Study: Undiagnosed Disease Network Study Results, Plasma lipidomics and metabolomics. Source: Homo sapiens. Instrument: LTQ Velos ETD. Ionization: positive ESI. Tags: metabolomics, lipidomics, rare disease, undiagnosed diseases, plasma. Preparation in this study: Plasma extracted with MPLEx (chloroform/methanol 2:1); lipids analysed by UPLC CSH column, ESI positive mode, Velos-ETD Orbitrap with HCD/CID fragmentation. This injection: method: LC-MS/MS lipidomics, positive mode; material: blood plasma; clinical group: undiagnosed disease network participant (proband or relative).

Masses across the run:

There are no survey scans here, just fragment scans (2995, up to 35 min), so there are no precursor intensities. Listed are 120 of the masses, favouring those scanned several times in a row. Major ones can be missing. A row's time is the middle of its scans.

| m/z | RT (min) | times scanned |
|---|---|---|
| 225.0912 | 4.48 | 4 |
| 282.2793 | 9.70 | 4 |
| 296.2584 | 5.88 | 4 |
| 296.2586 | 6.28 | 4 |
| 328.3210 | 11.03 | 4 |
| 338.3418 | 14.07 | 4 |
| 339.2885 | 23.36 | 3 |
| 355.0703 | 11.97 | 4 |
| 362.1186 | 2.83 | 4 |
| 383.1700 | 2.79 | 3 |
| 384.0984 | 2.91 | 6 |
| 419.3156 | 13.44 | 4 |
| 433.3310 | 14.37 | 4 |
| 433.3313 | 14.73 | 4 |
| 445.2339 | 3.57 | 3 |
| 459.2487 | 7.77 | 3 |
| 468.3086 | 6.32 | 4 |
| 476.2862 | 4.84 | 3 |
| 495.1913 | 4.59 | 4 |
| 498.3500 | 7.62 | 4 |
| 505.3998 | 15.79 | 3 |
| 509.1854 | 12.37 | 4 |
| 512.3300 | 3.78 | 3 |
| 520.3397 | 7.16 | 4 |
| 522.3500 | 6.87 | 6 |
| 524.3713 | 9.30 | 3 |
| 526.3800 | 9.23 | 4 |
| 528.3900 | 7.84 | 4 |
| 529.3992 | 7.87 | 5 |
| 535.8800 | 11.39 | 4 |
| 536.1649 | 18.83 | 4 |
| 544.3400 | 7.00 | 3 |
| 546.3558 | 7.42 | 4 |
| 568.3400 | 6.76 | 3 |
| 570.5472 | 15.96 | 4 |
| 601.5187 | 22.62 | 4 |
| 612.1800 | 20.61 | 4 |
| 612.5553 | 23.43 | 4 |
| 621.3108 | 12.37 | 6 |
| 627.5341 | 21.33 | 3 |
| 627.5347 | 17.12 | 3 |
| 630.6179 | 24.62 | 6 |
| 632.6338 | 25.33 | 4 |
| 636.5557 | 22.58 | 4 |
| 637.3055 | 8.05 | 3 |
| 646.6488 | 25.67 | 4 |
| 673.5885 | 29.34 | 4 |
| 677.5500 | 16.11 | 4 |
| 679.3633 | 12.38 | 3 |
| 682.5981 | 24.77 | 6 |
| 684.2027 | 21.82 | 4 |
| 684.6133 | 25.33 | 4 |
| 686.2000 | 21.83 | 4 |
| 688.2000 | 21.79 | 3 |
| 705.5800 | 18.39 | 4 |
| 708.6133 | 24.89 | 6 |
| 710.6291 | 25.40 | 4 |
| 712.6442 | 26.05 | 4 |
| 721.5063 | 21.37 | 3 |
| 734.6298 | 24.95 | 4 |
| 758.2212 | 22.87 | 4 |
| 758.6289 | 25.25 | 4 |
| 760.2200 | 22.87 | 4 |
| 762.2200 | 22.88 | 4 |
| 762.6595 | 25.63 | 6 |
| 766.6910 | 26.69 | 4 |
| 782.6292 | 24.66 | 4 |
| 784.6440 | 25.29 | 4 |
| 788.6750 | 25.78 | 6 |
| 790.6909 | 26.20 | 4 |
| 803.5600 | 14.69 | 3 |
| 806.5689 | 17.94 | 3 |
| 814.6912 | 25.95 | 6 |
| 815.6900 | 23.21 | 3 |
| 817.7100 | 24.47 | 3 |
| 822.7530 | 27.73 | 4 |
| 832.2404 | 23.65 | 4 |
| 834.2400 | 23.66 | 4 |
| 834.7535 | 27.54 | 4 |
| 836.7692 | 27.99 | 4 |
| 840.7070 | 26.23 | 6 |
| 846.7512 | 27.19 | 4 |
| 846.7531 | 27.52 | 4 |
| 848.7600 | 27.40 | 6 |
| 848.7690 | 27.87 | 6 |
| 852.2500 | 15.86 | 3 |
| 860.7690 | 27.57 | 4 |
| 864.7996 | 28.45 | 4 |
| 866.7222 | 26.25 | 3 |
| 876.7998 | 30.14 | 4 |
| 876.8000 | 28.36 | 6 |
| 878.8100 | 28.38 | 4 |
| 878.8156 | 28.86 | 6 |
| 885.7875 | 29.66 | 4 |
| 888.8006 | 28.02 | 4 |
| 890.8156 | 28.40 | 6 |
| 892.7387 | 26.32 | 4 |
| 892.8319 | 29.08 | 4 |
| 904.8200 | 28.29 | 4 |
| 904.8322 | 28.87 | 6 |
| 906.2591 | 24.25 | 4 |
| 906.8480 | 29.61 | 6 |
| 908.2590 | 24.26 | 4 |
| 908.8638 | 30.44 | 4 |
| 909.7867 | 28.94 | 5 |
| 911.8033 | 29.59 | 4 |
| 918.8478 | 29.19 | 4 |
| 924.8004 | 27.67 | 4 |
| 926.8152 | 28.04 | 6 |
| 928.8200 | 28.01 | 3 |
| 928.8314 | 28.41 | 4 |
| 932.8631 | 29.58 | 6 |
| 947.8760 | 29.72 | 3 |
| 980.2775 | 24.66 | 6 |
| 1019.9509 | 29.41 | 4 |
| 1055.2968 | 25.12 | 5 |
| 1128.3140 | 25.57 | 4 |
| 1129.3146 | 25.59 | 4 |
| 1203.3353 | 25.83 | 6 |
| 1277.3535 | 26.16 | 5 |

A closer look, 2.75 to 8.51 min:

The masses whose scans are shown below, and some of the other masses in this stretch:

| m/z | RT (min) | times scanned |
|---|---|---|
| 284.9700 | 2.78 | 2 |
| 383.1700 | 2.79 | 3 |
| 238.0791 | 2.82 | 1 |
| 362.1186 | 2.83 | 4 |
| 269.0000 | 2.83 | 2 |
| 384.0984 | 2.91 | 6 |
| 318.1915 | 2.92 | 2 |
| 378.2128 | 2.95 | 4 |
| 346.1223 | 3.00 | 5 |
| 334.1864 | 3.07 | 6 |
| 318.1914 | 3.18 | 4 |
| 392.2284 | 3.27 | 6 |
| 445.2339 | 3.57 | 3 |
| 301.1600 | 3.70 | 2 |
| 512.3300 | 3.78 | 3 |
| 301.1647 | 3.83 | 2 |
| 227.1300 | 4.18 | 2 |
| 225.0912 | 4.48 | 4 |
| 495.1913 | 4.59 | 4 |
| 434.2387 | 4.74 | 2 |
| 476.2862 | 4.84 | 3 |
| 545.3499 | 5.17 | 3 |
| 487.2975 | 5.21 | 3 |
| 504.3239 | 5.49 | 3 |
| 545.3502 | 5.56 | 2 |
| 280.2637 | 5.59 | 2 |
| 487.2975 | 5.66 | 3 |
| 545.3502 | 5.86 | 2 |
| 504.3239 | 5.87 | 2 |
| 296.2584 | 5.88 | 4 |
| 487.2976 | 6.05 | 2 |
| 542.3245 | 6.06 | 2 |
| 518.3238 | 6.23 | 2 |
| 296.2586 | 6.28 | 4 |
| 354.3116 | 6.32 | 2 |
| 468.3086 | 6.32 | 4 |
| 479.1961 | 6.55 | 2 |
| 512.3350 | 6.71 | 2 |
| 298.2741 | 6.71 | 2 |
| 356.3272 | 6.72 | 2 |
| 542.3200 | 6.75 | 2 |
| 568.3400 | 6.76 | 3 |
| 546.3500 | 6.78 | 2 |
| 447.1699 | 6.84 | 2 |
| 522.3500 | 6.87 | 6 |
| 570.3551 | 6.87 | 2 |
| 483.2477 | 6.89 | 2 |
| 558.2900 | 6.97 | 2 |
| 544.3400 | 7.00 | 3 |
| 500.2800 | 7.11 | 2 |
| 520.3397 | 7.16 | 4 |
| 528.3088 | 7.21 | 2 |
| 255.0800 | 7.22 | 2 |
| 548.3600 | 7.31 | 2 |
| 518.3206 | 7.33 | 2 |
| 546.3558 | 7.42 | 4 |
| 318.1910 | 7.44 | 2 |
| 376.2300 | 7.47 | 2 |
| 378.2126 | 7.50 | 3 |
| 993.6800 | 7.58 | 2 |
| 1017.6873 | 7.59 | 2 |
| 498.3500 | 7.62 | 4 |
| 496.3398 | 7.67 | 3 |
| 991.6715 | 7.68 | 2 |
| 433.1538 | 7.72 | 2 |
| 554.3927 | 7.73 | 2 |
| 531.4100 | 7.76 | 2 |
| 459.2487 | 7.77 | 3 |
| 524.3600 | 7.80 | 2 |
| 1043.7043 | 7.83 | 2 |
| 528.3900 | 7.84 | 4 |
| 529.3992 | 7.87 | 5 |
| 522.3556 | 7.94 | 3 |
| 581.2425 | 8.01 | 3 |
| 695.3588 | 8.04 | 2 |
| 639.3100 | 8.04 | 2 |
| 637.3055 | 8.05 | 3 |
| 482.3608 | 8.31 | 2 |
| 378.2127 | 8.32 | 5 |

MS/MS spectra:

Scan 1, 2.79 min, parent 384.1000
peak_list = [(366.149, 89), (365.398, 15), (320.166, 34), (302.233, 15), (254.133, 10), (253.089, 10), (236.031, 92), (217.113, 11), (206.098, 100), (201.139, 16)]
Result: Tentative composition C17H19N3NaO4S+. This scan alone may not settle the call.

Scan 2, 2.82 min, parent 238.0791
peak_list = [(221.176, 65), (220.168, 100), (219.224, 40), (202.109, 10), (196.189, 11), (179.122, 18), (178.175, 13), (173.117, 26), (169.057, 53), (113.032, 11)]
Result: Tentative composition C11H10F2N3O+. This scan alone may not settle the call.

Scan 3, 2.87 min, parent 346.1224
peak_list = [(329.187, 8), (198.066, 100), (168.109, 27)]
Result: Tentative composition C17H20N3O3S+. Confidence 0.62.
Assigned peaks: 198.066 C11H8N3O+

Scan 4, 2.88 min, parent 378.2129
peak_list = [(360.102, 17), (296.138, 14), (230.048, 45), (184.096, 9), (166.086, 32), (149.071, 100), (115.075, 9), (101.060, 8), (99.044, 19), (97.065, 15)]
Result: Low-mass fragments fit 101.060 C5H9O2+. No formula scored well. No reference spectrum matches.

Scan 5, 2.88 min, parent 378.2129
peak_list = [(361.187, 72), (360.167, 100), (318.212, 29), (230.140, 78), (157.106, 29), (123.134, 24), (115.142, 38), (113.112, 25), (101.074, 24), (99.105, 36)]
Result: Precursor loses NH3 to 361.187. No formula scored well. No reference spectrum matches.

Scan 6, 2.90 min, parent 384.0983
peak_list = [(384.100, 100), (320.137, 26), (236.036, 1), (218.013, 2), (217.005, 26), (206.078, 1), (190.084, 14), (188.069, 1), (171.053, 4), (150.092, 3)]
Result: [M+Na]+ of C17H19N3O4S, probably Omeprazole sulfone, COc1ccc2nc(S(=O)(=O)Cc3ncc(C)c(OC)c3C)[nH]c2c1. Confidence 0.87. Likely class: Benzimidazoles.
Assigned peaks: 150.092 C9H12NO+ (*Cc1ncc(C)c(OC)c1C) | 171.053 C8H8N2NaO+ | 190.084 C9H13NNaO2+ | 206.078 C9H13NNaO3+ | 217.005 C8H6N2NaO2S+ | 236.036 C9H11NNaO3S+ | 320.137 C17H19N3NaO2+ loss of O2S | 384.100 C17H19N3NaO4S+ precursor
Ranked candidates for C17H19N3O4S [M+Na]+: 87% Omeprazole sulfone, COc1ccc2nc(S(=O)(=O)Cc3ncc(C)c(OC)c3C)[nH]c2c1 | 5% 5-hydroxyomeprazole, COc1ccc2nc([S+]([O-])Cc3ncc(CO)c(OC)c3C)[nH]c2c1 | 8% not listed

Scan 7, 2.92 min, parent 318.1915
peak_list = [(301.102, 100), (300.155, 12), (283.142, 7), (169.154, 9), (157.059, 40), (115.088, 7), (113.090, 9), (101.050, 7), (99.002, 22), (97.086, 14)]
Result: Composition C15H28NO6+; not identified further. This scan alone may not settle the call.

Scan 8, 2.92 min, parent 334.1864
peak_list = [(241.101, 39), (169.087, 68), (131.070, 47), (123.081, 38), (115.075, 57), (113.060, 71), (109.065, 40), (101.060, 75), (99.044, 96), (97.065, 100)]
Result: Ion C15H28NO7+, likely [M+NH4]+ of C15H24O7; structure open. This scan alone may not settle the call. Confidence 0.75.
Assigned peaks: 97.065 C6H9O+ | 99.044 C5H7O2+ | 101.060 C5H9O2+ | 109.065 C7H9O+ | 113.060 C6H9O2+ | 115.075 C6H11O2+ | 123.081 C8H11O+ | 131.070 C6H11O3+ | 169.087 C9H13O3+

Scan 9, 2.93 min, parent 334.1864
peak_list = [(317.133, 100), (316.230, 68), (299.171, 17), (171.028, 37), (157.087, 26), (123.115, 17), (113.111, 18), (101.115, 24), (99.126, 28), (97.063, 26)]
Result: Tentative composition C15H28NO7+. This scan alone may not settle the call.

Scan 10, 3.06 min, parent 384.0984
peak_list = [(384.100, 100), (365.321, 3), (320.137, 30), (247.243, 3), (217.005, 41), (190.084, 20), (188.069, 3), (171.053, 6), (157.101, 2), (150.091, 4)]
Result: [M+Na]+ of C17H19N3O4S, probably Omeprazole sulfone, COc1ccc2nc(S(=O)(=O)Cc3ncc(C)c(OC)c3C)[nH]c2c1. Confidence 0.88. Likely class: Benzimidazoles.
Assigned peaks: 150.091 C9H12NO+ (*Cc1ncc(C)c(OC)c1C) | 157.101 C12H13+ | 171.053 C8H8N2NaO+ | 188.069 C9H11NNaO2+ | 190.084 C9H13NNaO2+ | 217.005 C8H6N2NaO2S+ | 320.137 C17H19N3NaO2+ loss of O2S | 384.100 C17H19N3NaO4S+ precursor
Ranked candidates for C17H19N3O4S [M+Na]+: 88% Omeprazole sulfone, COc1ccc2nc(S(=O)(=O)Cc3ncc(C)c(OC)c3C)[nH]c2c1 | 5% 5-hydroxyomeprazole, COc1ccc2nc([S+]([O-])Cc3ncc(CO)c(OC)c3C)[nH]c2c1 | 7% not listed

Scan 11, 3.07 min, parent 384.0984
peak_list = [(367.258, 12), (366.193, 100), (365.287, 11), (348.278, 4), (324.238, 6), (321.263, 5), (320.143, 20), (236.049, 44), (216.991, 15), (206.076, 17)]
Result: Composition C17H19N3NaO4S+; not identified further. This scan alone may not settle the call.

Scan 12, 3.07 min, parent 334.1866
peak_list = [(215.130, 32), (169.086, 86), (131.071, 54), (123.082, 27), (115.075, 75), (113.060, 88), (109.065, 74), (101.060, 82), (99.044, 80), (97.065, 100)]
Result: Composition C15H28NO7+; not identified further. This scan alone may not settle the call. Confidence 0.94.
Assigned peaks: 97.065 C6H9O+ | 99.044 C5H7O2+ | 101.060 C5H9O2+ | 109.065 C7H9O+ | 113.060 C6H9O2+ | 115.075 C6H11O2+ | 131.071 C6H11O3+ | 169.086 C9H13O3+ | 215.130 C14H17NO+•

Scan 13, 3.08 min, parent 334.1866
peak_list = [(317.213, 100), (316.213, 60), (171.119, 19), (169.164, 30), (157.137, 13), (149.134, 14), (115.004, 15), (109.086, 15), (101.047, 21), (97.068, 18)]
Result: Tentative composition C15H28NO7+. This scan alone may not settle the call. Much of the strong signal is not assigned to this ion.

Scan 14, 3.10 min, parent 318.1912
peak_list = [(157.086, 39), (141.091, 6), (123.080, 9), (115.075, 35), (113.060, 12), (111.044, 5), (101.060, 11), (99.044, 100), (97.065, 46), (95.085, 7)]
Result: Ion C15H28NO6+, likely [M+NH4]+ of C15H24O6; structure open. Confidence 0.87.
Assigned peaks: 95.085 C7H11+ | 97.065 C6H9O+ | 99.044 C5H7O2+ | 101.060 C5H9O2+ | 111.044 C6H7O2+ | 113.060 C6H9O2+ | 115.075 C6H11O2+ | 123.080 C8H11O+ | 141.091 C8H13O2+ | 157.086 C8H13O3+
Ranked candidates for C15H24O6 [M+NH4]+: 11% CC=COC1C(C2COC(C)(C)O2)OC2OC(C)(C)OC21 | 89% not listed

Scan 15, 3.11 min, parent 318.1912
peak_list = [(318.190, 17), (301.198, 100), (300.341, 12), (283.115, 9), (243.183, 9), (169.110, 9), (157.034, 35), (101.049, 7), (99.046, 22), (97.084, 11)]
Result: Composition C15H28NO6+; not identified further. This scan alone may not settle the call. Much of the strong signal is not assigned to this ion.

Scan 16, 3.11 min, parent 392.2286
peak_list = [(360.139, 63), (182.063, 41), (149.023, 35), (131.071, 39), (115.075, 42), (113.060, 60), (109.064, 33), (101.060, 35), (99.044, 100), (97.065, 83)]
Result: Tentative composition C19H30N5O4+. This scan alone may not settle the call. Confidence 0.68.
Assigned peaks: 97.065 C6H9O+ | 99.044 C5H7O2+ | 101.060 C5H9O2+ | 109.064 C7H9O+ | 113.060 C6H9O2+ | 115.075 C6H11O2+ | 131.071 C6H11O3+ | 149.023 C8H5O3+

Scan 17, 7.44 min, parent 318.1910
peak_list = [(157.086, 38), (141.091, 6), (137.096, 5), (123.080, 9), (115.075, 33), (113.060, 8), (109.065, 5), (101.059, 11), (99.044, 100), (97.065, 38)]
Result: Ion C15H28NO6+, likely [M+NH4]+ of C15H24O6; structure open. Confidence 0.87.
Assigned peaks: 97.065 C6H9O+ | 99.044 C5H7O2+ | 101.059 C5H9O2+ | 109.065 C7H9O+ | 113.060 C6H9O2+ | 115.075 C6H11O2+ | 123.080 C8H11O+ | 137.096 C9H13O+ | 141.091 C8H13O2+ | 157.086 C8H13O3+
Ranked candidates for C15H24O6 [M+NH4]+: 11% CC=COC1C(C2COC(C)(C)O2)OC2OC(C)(C)OC21 | 89% not listed

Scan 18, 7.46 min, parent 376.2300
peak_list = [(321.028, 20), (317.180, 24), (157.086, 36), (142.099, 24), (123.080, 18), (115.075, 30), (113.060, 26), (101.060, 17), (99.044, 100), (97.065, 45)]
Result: Tentative formulas, best first: C16H35NNaO7+, score 0.72. If right, neutral C16H35NO7, [M+Na]+. If C16H35NNaO7+: assigned product ions: 157.086 C8H13O3+, 123.080 C8H11O+, 115.075 C6H11O2+, 113.060 C6H9O2+, 101.060 C5H9O2+, 99.044 C5H7O2+, 97.065 C6H9O+. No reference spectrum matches.

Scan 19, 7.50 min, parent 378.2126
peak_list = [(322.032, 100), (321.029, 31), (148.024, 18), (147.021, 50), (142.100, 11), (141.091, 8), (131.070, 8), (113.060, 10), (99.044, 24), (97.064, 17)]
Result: Low-mass fragments fit 141.091 C8H13O2+. No formula scored well. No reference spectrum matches.

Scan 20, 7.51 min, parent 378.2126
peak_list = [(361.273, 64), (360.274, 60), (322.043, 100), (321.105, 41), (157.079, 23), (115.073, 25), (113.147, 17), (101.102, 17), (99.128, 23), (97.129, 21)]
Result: No formula scored well. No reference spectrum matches.

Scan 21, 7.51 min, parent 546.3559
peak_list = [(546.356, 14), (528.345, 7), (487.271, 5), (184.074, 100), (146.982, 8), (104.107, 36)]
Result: A weak lead: LPC 20:3, C28H52NO7P, [M+H]+. This scan alone may not settle the call. Confidence 0.65.
Assigned peaks: 104.107 C5H14NO+ | 184.074 C5H15NO4P+ | 528.345 C28H51NO6P+ loss of H2O | 546.356 C28H53NO7P+ precursor

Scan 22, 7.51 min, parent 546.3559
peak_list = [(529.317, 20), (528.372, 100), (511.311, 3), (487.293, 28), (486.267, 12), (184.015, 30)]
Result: Composition C28H53NO7P+; not identified further. This scan alone may not settle the call. Much of the strong signal is not assigned to this ion.

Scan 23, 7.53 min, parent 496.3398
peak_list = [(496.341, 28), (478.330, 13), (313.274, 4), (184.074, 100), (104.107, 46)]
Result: Level 3: LPC 16:0 | C24H50NO7P | [M+H]+. Branching and the place of the chain on the backbone are not determined.
Assigned peaks: 104.107 C5H14NO+ | 184.074 C5H15NO4P+ | 313.274 C19H37O3+ | 478.330 C24H49NO6P+ loss of H2O | 496.341 C24H51NO7P+ precursor

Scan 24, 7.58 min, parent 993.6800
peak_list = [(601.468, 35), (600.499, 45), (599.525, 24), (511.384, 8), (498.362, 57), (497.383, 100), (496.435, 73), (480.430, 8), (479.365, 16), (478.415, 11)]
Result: Tentative composition C48H101N2O14P2+. The selected precursor is its M+2 isotope peak. Confidence 0.68.

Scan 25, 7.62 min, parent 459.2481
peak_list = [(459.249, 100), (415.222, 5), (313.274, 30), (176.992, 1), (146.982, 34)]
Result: [M+Na]+ of C21H41O7P; a weak lead is C=COP(=O)(O)OCC(O)COC(=O)CCCCCCCCCCCCCCC or something close to it. Confidence 0.51. Likely class: Glycerophospholipids.
Assigned peaks: 146.982 C2H5NaO4P+ | 313.274 C19H37O3+ | 415.222 C19H37NaO6P+ loss of C2H4O | 459.249 C21H41NaO7P+ precursor
Ranked candidates for C21H41O7P [M+Na]+: 25% C=COP(=O)(O)OCC(O)COC(=O)CCCCCCCCCCCCCCC | 10% CCCCCCCCCCCCCCCC(=O)OCC(O)COP1(=O)OCCO1 (in silico) | 65% not listed

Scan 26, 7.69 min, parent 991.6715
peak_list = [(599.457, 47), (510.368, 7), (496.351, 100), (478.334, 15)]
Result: Appears at about the same time as scan 23, and together they fit one molecule, C24H50NO7P, as [M+H]+ there and [2M+H]+ here. That would make the ion C48H101N2O14P2+.
Assigned peaks: 599.457 C31H69O6P2+

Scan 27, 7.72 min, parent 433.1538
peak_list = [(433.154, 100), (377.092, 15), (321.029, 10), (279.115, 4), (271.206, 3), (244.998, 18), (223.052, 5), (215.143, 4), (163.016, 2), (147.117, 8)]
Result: Precursor loses C4H8 to 377.092. Low-mass fragments fit 147.117 C11H15+. Tentative formulas, best first: C24H27NaO4P+, score 0.12. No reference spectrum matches.

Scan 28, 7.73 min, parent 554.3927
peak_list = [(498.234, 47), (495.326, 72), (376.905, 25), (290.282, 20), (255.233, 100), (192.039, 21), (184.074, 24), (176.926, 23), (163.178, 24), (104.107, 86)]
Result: Tentative composition C26H57N3O7P+. This scan alone may not settle the call.

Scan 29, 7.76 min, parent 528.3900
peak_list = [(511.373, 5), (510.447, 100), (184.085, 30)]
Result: Tentative composition C29H54NO7+. This scan alone may not settle the call. Much of the strong signal is not assigned to this ion.

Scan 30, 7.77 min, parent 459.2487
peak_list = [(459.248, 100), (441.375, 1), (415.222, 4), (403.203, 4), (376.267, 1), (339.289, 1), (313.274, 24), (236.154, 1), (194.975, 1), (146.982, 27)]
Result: [M+Na]+ of C21H41O7P; a weak lead is C=COP(=O)(O)OCC(O)COC(=O)CCCCCCCCCCCCCCC or something close to it. Confidence 0.50. Likely class: Glycerophospholipids.
Assigned peaks: 146.982 C2H5NaO4P+ | 313.274 C19H37O3+ | 459.248 C21H41NaO7P+ precursor
Ranked candidates for C21H41O7P [M+Na]+: 25% C=COP(=O)(O)OCC(O)COC(=O)CCCCCCCCCCCCCCC | 10% CCCCCCCCCCCCCCCC(=O)OCC(O)COP1(=O)OCCO1 (in silico) | 65% not listed

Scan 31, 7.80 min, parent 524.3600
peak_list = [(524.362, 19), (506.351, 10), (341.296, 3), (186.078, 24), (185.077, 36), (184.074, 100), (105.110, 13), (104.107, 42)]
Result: Tentative composition C26H53NO7P+. The selected precursor is its M+2 isotope peak. Confidence 0.78.

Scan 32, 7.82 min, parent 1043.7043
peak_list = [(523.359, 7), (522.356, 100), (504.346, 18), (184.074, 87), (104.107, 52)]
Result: Composition C52H105N2O14P2+; not identified further. Confidence 0.99. Likely class: Glycerophospholipids.
Assigned peaks: 104.107 C5H14NO+ | 184.074 C5H15NO4P+

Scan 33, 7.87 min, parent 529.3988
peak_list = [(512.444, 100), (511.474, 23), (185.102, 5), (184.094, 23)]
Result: Tentative composition C32H53N2O4+. This scan alone may not settle the call. Much of the strong signal is not assigned to this ion.

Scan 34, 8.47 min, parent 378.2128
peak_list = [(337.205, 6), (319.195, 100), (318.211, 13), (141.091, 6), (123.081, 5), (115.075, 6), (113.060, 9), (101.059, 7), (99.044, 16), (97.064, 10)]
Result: Low-mass fragments fit 141.091 C8H13O2+, 123.081 C8H11O+, 113.060 C6H9O2+. No formula scored well. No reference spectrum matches.

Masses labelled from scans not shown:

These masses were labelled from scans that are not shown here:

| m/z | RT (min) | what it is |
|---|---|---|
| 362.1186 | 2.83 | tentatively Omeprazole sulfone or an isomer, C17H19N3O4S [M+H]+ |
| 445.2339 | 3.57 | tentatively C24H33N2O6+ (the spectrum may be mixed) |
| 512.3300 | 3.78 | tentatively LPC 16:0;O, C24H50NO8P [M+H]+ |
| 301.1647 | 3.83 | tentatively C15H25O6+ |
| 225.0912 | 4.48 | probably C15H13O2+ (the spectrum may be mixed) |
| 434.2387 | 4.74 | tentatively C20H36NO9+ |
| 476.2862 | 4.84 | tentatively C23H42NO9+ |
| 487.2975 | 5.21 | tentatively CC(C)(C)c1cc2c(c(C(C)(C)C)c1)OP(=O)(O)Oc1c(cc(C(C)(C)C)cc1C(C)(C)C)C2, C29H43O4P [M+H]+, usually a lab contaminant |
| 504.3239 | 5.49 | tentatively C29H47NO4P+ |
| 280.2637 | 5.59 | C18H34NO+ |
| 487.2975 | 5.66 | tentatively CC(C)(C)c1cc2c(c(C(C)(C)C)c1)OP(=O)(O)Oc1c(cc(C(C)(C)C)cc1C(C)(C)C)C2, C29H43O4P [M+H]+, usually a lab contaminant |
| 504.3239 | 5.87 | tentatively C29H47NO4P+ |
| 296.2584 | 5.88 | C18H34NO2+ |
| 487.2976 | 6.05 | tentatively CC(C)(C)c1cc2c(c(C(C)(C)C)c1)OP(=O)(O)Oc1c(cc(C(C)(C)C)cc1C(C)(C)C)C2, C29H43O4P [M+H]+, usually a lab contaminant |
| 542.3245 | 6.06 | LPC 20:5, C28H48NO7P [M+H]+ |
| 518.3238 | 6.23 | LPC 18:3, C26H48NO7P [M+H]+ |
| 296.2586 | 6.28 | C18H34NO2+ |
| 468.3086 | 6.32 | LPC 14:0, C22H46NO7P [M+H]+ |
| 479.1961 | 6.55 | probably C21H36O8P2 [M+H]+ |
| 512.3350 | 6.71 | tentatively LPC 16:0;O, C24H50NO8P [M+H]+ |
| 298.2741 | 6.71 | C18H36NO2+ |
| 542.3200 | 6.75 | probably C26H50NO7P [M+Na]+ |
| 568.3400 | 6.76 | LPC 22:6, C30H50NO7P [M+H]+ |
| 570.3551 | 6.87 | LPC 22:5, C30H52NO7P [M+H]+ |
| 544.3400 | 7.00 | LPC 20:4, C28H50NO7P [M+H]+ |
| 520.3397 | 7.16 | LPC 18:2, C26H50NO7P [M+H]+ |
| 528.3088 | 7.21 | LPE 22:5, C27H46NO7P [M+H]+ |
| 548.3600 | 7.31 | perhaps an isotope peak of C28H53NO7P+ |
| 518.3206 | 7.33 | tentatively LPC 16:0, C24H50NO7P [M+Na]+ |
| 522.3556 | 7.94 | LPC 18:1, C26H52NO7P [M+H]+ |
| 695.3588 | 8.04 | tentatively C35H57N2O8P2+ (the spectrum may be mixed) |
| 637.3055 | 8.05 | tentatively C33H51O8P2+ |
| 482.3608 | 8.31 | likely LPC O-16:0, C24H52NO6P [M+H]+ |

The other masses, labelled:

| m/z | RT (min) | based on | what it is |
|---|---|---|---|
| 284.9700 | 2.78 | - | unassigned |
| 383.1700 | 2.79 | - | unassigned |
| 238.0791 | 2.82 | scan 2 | tentatively C11H10F2N3O+ |
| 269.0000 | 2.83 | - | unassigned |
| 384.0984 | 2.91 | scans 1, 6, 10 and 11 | likely Omeprazole sulfone, C17H19N3O4S [M+Na]+ |
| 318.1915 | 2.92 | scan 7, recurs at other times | probably C15H28NO6+ (perhaps background, or a peak's tail) |
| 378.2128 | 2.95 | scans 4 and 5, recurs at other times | unassigned (perhaps background, or a peak's tail) |
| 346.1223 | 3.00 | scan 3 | tentatively C17H20N3O3S+ |
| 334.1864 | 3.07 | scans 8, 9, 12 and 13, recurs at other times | probably C15H24O7 [M+NH4]+ (perhaps background, or a peak's tail) |
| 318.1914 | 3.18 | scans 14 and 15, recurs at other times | probably C15H24O6 [M+NH4]+ (perhaps background, or a peak's tail) |
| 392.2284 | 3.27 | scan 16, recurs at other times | tentatively C19H30N5O4+ (perhaps background, or a peak's tail) |
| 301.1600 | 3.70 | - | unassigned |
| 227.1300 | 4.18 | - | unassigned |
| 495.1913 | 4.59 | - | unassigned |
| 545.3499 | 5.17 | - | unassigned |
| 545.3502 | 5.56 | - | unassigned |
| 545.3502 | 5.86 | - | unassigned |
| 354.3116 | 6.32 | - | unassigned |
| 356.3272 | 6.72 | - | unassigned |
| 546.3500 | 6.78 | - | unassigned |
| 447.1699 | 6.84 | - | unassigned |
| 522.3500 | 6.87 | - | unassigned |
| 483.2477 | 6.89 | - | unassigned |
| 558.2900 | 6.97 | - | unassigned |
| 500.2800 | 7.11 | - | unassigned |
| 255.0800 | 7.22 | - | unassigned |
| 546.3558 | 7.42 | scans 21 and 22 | tentatively LPC 20:3, C28H52NO7P [M+H]+ |
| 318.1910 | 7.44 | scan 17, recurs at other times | probably C15H24O6 [M+NH4]+ (perhaps background, or a peak's tail) |
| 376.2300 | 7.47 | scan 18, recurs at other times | unassigned (perhaps background, or a peak's tail) |
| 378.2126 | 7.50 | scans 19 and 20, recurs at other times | unassigned (perhaps background, or a peak's tail) |
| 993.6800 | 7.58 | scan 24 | perhaps an isotope peak of C48H101N2O14P2+ |
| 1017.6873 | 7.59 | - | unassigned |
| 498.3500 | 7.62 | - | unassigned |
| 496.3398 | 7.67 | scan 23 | LPC 16:0, C24H50NO7P [M+H]+ |
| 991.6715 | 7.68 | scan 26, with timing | probably [2M+H]+ of the molecule that gives 496.3398 (LPC 16:0) |
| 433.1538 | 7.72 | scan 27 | unassigned |
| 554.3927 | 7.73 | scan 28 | tentatively C26H57N3O7P+ |
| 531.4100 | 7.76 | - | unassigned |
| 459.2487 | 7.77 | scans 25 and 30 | tentatively C=COP(=O)(O)OCC(O)COC(=O)CCCCCCCCCCCCCCC or an isomer, C21H41O7P [M+Na]+ |
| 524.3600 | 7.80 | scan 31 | perhaps an isotope peak of C26H53NO7P+ |
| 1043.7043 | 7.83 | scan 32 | C52H105N2O14P2+ |
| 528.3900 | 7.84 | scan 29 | tentatively C29H54NO7+ (the spectrum may be mixed) |
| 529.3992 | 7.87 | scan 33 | tentatively C32H53N2O4+ (the spectrum may be mixed) |
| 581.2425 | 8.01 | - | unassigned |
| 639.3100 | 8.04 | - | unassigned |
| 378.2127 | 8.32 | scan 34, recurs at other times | unassigned (perhaps background, or a peak's tail) |

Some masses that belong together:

- At 7.67 min, 2 masses probably come from one molecule, LPC 16:0 (C24H50NO7P): 496.3398 [M+H]+ and 991.6715 [2M+H]+.